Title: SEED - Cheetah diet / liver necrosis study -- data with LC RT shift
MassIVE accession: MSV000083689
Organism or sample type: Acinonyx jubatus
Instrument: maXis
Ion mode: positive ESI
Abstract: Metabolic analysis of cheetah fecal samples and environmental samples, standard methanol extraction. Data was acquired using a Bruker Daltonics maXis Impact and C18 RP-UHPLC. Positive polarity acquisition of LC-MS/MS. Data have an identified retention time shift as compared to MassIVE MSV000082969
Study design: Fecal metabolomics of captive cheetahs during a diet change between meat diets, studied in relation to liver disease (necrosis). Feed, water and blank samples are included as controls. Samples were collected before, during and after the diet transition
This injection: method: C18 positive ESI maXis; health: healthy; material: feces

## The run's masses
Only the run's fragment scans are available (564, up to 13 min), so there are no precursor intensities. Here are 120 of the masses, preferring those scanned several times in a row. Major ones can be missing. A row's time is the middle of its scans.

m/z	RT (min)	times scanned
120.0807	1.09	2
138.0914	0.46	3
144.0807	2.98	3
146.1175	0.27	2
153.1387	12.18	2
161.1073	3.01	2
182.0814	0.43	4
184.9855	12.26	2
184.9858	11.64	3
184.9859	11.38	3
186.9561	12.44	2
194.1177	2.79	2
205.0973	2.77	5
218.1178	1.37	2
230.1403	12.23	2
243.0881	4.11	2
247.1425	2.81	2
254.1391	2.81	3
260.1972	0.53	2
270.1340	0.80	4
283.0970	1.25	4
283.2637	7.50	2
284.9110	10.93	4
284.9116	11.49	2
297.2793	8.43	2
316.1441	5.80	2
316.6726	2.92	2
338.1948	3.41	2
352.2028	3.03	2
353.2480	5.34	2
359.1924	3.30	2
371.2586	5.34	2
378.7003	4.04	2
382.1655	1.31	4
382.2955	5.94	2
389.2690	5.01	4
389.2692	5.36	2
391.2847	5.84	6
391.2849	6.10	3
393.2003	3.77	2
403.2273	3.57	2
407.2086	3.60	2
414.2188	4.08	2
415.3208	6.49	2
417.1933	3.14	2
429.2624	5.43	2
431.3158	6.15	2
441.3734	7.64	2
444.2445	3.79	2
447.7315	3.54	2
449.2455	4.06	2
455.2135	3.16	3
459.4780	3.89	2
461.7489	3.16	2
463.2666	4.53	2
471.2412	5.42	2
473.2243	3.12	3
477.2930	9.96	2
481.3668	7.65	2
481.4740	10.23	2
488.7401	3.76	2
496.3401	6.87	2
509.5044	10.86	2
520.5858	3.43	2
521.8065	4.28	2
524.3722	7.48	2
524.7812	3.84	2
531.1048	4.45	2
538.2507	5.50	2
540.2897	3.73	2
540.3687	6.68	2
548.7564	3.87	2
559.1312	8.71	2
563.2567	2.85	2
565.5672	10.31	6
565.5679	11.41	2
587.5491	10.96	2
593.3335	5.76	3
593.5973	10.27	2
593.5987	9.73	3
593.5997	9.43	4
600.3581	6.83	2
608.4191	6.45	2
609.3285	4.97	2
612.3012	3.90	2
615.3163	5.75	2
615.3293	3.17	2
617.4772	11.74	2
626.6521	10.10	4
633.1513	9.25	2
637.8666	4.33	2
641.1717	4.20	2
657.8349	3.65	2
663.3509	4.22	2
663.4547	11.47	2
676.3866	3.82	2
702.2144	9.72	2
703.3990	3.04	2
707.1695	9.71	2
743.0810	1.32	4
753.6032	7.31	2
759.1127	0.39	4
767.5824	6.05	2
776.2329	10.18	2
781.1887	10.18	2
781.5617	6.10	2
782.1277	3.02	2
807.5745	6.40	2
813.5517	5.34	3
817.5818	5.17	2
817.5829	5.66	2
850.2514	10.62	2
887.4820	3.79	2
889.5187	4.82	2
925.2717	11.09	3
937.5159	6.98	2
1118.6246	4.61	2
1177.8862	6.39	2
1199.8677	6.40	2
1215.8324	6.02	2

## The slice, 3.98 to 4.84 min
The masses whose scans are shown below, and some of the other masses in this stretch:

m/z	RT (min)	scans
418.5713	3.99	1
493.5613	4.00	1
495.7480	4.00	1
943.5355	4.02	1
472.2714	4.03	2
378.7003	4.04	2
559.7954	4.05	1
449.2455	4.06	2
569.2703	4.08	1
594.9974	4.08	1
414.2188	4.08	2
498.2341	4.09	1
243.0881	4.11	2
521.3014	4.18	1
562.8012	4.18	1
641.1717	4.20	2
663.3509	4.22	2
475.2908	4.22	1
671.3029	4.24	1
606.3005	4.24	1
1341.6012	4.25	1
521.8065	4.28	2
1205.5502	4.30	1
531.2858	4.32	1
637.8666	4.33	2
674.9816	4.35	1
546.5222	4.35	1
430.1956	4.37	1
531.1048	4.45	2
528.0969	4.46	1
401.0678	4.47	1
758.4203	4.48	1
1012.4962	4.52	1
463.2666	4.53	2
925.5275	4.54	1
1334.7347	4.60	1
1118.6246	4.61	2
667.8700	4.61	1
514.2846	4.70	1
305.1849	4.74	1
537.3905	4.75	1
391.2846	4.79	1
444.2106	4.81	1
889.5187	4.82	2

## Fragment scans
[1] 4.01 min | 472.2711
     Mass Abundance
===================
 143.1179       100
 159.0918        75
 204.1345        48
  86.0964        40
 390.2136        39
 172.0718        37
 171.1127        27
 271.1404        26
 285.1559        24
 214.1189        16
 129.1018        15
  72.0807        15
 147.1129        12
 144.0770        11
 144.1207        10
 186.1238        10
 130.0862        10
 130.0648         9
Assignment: Fragments with one fitting formula: 172.0718 C6H10N3O3+, 159.0918 C10H11N2+, 147.1129 C6H15N2O2+, 143.1179 C7H15N2O+, 130.0862 C6H12NO2+, 130.0648 C9H8N+, 86.0964 C5H12N+, 72.0807 C4H10N+.

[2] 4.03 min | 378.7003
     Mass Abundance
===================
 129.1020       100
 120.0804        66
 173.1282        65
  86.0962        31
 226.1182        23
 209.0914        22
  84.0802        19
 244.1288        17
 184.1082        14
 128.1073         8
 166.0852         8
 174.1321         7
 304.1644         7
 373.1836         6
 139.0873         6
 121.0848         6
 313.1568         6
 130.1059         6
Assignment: Fragments with one fitting formula: 139.0873 C7H11N2O+, 128.1073 C7H14NO+, 120.0804 C8H10N+, 86.0962 C5H12N+, 84.0802 C5H10N+.

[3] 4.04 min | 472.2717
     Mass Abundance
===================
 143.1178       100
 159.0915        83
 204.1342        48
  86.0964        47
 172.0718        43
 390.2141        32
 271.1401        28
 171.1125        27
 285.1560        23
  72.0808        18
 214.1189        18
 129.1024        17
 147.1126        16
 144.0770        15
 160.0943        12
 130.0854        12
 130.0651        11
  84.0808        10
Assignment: Fragments with one fitting formula: 159.0915 C10H11N2+, 147.1126 C6H15N2O2+, 143.1178 C7H15N2O+, 130.0651 C9H8N+, 129.1024 C6H13N2O+, 86.0964 C5H12N+, 84.0808 C5H10N+, 72.0808 C4H10N+.

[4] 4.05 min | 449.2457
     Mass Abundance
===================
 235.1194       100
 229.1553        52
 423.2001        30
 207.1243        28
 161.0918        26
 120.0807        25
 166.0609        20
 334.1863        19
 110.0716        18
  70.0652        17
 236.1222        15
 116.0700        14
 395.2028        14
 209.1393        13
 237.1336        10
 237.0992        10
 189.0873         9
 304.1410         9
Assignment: Probably not a sample metabolite as such: magnesium adduct ion, MgC17H37N4O8+.

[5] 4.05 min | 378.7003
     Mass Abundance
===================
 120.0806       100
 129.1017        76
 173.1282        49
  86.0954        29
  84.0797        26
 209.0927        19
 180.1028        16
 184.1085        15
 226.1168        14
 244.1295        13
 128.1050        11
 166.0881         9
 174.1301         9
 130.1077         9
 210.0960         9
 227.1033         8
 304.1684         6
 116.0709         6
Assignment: Fragments with one fitting formula: 120.0806 C8H10N+, 116.0709 C5H10NO2+.

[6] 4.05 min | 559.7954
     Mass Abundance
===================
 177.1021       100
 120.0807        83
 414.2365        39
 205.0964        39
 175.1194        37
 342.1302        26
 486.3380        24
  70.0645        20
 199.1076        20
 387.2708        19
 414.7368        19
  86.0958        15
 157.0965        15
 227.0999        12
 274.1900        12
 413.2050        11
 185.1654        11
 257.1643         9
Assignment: Fragments with one fitting formula: 120.0807 C8H10N+, 86.0958 C5H12N+, 70.0645 C4H8N+.

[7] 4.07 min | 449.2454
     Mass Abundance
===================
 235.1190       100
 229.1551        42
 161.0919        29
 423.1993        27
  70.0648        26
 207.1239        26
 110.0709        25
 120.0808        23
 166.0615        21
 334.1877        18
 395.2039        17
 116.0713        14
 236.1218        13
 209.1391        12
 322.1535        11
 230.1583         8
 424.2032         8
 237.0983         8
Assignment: Probably not a sample metabolite as such: magnesium adduct ion, MgC17H37N4O8+.

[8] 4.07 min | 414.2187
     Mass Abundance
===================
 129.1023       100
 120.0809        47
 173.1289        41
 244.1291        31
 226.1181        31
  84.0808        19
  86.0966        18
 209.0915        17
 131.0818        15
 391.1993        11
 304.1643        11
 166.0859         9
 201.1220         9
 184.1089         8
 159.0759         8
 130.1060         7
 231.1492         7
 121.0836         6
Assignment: Fragments with one fitting formula: 159.0759 C6H11N2O3+, 131.0818 C5H11N2O2+, 129.1023 C6H13N2O+, 120.0809 C8H10N+, 86.0966 C5H12N+, 84.0808 C5H10N+.

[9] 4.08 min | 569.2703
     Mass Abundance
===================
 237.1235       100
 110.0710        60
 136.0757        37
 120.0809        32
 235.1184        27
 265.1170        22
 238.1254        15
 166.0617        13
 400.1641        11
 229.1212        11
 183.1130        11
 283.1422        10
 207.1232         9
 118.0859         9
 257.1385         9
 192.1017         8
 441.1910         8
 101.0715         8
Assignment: Fragments with one fitting formula: 136.0757 C8H10NO+, 120.0809 C8H10N+, 118.0859 C5H12NO2+, 110.0710 C5H8N3+, 101.0715 C4H9N2O+.

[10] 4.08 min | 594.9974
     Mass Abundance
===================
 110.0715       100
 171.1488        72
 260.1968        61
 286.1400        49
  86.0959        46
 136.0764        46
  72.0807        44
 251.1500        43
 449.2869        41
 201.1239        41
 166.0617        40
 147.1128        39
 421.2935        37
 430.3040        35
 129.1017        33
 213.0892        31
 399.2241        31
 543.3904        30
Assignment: Fragments with one fitting formula: 147.1128 C6H15N2O2+, 136.0764 C8H10NO+, 110.0715 C5H8N3+, 86.0959 C5H12N+, 72.0807 C4H10N+.

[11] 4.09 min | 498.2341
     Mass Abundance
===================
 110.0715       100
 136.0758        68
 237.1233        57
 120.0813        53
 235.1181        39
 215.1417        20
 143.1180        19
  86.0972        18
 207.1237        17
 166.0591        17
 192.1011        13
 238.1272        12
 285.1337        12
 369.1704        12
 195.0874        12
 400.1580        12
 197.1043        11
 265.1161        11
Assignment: Fragments with one fitting formula: 143.1180 C7H15N2O+, 136.0758 C8H10NO+, 120.0813 C8H10N+, 110.0715 C5H8N3+, 86.0972 C5H12N+.

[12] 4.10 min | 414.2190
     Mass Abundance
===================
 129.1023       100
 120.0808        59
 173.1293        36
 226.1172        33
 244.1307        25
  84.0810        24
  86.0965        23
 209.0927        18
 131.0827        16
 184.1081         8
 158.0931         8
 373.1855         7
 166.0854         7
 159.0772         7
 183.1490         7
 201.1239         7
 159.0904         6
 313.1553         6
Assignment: Fragments with one fitting formula: 129.1023 C6H13N2O+, 120.0808 C8H10N+, 86.0965 C5H12N+, 84.0810 C5H10N+.

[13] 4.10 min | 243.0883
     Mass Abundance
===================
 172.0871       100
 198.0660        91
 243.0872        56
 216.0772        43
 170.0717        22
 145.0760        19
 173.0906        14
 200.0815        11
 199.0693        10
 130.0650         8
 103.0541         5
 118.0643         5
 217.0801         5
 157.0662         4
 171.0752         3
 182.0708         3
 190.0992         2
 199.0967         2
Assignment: C12H10N4O2, seen as [M+H]+. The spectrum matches lumichrome, Cc1cc2nc3[nH]c(=O)[nH]c(=O)c3nc2cc1C (MSI level 2).
Peak formulas, by exact mass:
243.0872 C12H11N4O2+ precursor
216.0772 C11H10N3O2+ (loss of HCN)
200.0815 C11H10N3O+ (loss of HNCO)
198.0660 C11H8N3O+ (loss of CH3NO)
182.0708 C11H8N3+ (loss of CH3NO2)
172.0871 C10H10N3+ (loss of C2HNO2)
170.0717 C10H8N3+ (loss of C2H3NO2)
145.0760 C9H9N2+ (loss of C3H2N2O2)
130.0650 C9H8N+ (loss of C3H3N3O2)
118.0643 C8H8N+ (loss of C4H3N3O2)
103.0541 C8H7+ (loss of C4H4N4O2)

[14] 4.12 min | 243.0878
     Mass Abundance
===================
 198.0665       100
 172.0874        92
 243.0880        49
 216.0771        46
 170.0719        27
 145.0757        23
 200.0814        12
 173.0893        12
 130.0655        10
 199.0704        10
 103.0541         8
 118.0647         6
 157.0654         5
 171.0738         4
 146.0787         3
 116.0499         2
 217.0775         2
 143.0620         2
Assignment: [M+H]+ of lumichrome (C12H10N4O2); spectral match. c12nc3cc(C)c(C)cc3nc1c(=O)[nH]c(=O)[nH]2 Stereochemistry is not determined.
Peak formulas, by exact mass:
243.0880 C12H11N4O2+ precursor
216.0771 C11H10N3O2+ (loss of HCN)
200.0814 C11H10N3O+ (loss of HNCO)
198.0665 C11H8N3O+ (loss of CH3NO)
172.0874 C10H10N3+ (loss of C2HNO2)
170.0719 C10H8N3+ (loss of C2H3NO2)
145.0757 C9H9N2+ (loss of C3H2N2O2)
130.0655 C9H8N+ (loss of C3H3N3O2)
118.0647 C8H8N+ (loss of C4H3N3O2)
103.0541 C8H7+ (loss of C4H4N4O2)

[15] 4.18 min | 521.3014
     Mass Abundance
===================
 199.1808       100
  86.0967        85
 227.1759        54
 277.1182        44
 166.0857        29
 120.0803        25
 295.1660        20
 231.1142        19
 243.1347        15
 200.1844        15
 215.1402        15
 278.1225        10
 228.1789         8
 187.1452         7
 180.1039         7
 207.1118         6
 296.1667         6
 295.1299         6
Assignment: Fragments with one fitting formula: 120.0803 C8H10N+, 86.0967 C5H12N+.

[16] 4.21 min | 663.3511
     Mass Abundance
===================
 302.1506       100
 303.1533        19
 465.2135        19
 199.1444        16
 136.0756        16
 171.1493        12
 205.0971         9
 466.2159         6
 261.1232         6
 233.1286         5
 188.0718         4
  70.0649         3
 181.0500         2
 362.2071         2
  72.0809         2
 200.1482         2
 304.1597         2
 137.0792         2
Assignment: Likely Tynorphin, CC(C)C(N)C(=O)NC(C(=O)NC(Cc1ccc(O)cc1)C(=O)N1CCCC1C(=O)NC(Cc1c[nH]c2ccccc12)C(=O)O)C(C)C or a close isomer (C35H46N6O7, [M+H]+).
Peak formulas, by exact mass:
465.2135 C25H29N4O5+ (loss of C10H18N2O2)
302.1506 C16H20N3O3+
261.1232 C14H17N2O3+
233.1286 C13H17N2O2+
205.0971 C11H13N2O2+
199.1444 C10H19N2O2+
171.1493 C9H19N2O+
136.0756 C8H10NO+

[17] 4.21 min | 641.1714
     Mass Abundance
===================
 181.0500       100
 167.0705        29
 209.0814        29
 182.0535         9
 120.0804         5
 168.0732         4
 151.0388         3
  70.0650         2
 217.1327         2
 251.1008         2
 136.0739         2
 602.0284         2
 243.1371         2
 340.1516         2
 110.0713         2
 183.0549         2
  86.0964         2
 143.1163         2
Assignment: Ion formula probably C28H33O17+.
Peak formulas, by exact mass:
209.0814 C11H13O4+
181.0500 C9H9O4+
167.0705 C9H11O3+

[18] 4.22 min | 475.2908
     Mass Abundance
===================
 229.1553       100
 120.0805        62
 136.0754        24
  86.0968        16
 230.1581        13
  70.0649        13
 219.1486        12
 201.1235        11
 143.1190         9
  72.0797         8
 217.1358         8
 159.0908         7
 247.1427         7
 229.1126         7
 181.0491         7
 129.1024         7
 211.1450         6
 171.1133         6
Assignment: C25H39N4O5+; most likely C25H38N4O5 as [M+H]+. No structure assigned.
Possible structures for C25H38N4O5 [M+H]+ (probability):
CCC(C)C(NC(=O)C1CCCN1C(=O)C(NC(=O)C(N)Cc1ccccc1)C(C)C)C(=O)O (in silico) 7%
CC(C)CC(NC(=O)C1CCCN1C(=O)C(NC(=O)C(N)Cc1ccccc1)C(C)C)C(=O)O (in silico) 3%
not listed 90%
Peak formulas, by exact mass:
229.1553 C11H21N2O3+
219.1486 C13H19N2O+
211.1450 C11H19N2O2+
201.1235 C9H17N2O3+
181.0491 C9H9O4+
171.1133 C8H15N2O2+
159.0908 C10H11N2+
136.0754 C8H10NO+
129.1024 C6H13N2O+
120.0805 C8H10N+
86.0968 C5H12N+
70.0649 C4H8N+

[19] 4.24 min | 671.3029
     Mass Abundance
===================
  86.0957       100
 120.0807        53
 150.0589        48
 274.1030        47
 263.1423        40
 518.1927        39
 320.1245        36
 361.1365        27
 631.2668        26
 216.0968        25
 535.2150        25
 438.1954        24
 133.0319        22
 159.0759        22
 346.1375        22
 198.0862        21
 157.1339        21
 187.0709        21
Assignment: Fragments with one fitting formula: 159.0759 C6H11N2O3+, 157.1339 C8H17N2O+, 120.0807 C8H10N+.

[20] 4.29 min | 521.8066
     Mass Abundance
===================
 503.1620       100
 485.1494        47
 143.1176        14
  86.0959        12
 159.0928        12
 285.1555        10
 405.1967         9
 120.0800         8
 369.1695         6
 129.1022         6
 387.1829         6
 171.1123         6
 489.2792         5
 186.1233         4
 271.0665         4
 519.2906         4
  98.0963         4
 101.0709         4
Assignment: Fragments with one fitting formula: 129.1022 C6H13N2O+, 86.0959 C5H12N+.

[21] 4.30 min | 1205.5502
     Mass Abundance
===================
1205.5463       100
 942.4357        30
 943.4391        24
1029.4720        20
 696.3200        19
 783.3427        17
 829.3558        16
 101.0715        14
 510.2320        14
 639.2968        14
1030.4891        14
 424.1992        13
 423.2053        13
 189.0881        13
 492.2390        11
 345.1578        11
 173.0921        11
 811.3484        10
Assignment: Fragments with one fitting formula: 173.0921 C7H13N2O3+, 101.0715 C4H9N2O+.

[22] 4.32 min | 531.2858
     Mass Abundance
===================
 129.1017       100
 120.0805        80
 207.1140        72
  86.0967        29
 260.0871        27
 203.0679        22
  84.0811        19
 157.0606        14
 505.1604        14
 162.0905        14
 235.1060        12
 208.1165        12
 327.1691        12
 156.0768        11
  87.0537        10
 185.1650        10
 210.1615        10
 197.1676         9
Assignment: Fragments with one fitting formula: 157.0606 C6H9N2O3+, 156.0768 C6H10N3O2+, 120.0805 C8H10N+, 86.0967 C5H12N+, 84.0811 C5H10N+.

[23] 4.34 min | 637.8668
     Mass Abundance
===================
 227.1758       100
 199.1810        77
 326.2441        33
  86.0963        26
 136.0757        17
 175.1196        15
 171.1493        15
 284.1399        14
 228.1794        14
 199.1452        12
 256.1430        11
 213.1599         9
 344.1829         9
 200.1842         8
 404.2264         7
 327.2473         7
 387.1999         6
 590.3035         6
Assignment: Fragments with one fitting formula: 171.1493 C9H19N2O+, 136.0757 C8H10NO+, 86.0963 C5H12N+.

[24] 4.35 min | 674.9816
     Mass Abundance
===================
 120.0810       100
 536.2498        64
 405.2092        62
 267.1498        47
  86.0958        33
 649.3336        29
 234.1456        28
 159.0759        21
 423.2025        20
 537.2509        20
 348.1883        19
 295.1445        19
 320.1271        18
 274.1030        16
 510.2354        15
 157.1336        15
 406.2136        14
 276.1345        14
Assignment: Fragments with one fitting formula: 159.0759 C6H11N2O3+, 157.1336 C8H17N2O+, 120.0810 C8H10N+, 86.0958 C5H12N+.

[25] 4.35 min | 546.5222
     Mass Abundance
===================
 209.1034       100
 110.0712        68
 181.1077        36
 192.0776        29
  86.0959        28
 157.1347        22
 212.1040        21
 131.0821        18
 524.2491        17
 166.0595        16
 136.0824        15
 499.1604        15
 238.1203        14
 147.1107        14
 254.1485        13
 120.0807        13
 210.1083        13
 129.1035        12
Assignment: Fragments with one fitting formula: 120.0807 C8H10N+, 110.0712 C5H8N3+, 86.0959 C5H12N+.

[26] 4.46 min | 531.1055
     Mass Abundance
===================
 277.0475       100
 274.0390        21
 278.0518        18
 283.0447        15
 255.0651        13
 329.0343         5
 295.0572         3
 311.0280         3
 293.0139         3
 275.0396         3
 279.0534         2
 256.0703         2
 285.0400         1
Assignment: Composition C30H20NaO8+; not identified further.
Peak formulas, by exact mass:
283.0447 C12H11O8+
277.0475 C15H10NaO4+
255.0651 C15H11O4+

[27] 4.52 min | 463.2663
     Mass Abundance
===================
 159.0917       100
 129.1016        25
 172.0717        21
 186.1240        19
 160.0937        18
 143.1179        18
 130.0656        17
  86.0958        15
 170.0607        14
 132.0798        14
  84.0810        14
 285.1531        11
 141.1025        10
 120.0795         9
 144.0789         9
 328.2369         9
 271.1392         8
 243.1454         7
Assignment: Fragments with one fitting formula: 172.0717 C6H10N3O3+, 159.0917 C10H11N2+, 143.1179 C7H15N2O+, 141.1025 C7H13N2O+, 130.0656 C9H8N+, 86.0958 C5H12N+, 84.0810 C5H10N+.

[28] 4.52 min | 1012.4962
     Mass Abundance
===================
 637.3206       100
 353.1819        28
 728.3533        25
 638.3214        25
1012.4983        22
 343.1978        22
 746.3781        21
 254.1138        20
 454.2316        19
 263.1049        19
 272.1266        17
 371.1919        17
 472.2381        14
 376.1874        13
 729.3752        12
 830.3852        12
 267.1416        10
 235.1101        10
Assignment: C48H70N9O15+; most likely C48H69N9O15 as [M+H]+. No structure assigned.
Peak formulas, by exact mass:
1012.4983 C48H70N9O15+ precursor
267.1416 C7H19N6O5+

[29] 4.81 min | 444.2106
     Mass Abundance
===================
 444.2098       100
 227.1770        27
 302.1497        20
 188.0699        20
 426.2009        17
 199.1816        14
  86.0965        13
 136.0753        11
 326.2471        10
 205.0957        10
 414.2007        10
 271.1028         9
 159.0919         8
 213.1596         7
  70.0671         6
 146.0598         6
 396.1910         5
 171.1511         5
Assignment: Candidate ion formulas, none certain: C21H31N3NaO6+, score 0.48. Losses from the precursor: H2O to 426.2009, CH2O to 414.2007. Fragments with one fitting formula: 159.0919 C10H11N2+, 86.0965 C5H12N+.

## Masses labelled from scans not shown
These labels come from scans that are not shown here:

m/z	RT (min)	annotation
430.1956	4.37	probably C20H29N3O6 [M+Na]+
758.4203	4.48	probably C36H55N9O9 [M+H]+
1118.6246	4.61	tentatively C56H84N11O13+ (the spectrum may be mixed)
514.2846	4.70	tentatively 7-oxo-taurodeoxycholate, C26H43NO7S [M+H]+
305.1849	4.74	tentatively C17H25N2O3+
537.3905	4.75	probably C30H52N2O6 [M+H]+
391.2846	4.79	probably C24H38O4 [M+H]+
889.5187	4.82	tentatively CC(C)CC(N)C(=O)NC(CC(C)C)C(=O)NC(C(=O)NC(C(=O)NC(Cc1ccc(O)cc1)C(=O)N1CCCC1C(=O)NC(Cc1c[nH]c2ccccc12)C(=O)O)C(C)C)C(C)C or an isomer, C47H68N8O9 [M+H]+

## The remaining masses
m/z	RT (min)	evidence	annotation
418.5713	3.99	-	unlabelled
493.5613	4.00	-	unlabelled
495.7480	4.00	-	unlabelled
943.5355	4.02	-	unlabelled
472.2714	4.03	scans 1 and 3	unlabelled
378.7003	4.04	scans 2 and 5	unlabelled
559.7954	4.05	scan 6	unlabelled
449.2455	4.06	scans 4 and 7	probably a magnesium adduct ion
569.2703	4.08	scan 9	unlabelled
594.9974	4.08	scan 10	unlabelled
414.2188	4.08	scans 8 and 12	unlabelled
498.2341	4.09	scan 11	unlabelled
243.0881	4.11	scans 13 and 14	putatively lumichrome, C12H10N4O2 [M+H]+
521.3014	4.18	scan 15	unlabelled
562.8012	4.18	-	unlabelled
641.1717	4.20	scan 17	tentatively C28H33O17+
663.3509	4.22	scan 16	likely Tynorphin or an isomer, C35H46N6O7 [M+H]+
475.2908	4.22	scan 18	probably C25H38N4O5 [M+H]+
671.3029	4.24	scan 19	unlabelled
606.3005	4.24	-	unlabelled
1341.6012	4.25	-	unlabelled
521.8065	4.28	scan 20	unlabelled
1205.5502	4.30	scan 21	unlabelled
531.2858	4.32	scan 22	unlabelled
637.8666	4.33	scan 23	unlabelled
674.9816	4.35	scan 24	unlabelled
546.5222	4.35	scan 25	unlabelled
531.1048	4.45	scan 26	C30H20NaO8+
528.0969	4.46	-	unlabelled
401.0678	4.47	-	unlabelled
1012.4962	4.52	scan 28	probably C48H69N9O15 [M+H]+
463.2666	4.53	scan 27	unlabelled
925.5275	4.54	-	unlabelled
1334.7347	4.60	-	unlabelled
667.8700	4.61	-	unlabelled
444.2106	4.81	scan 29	unlabelled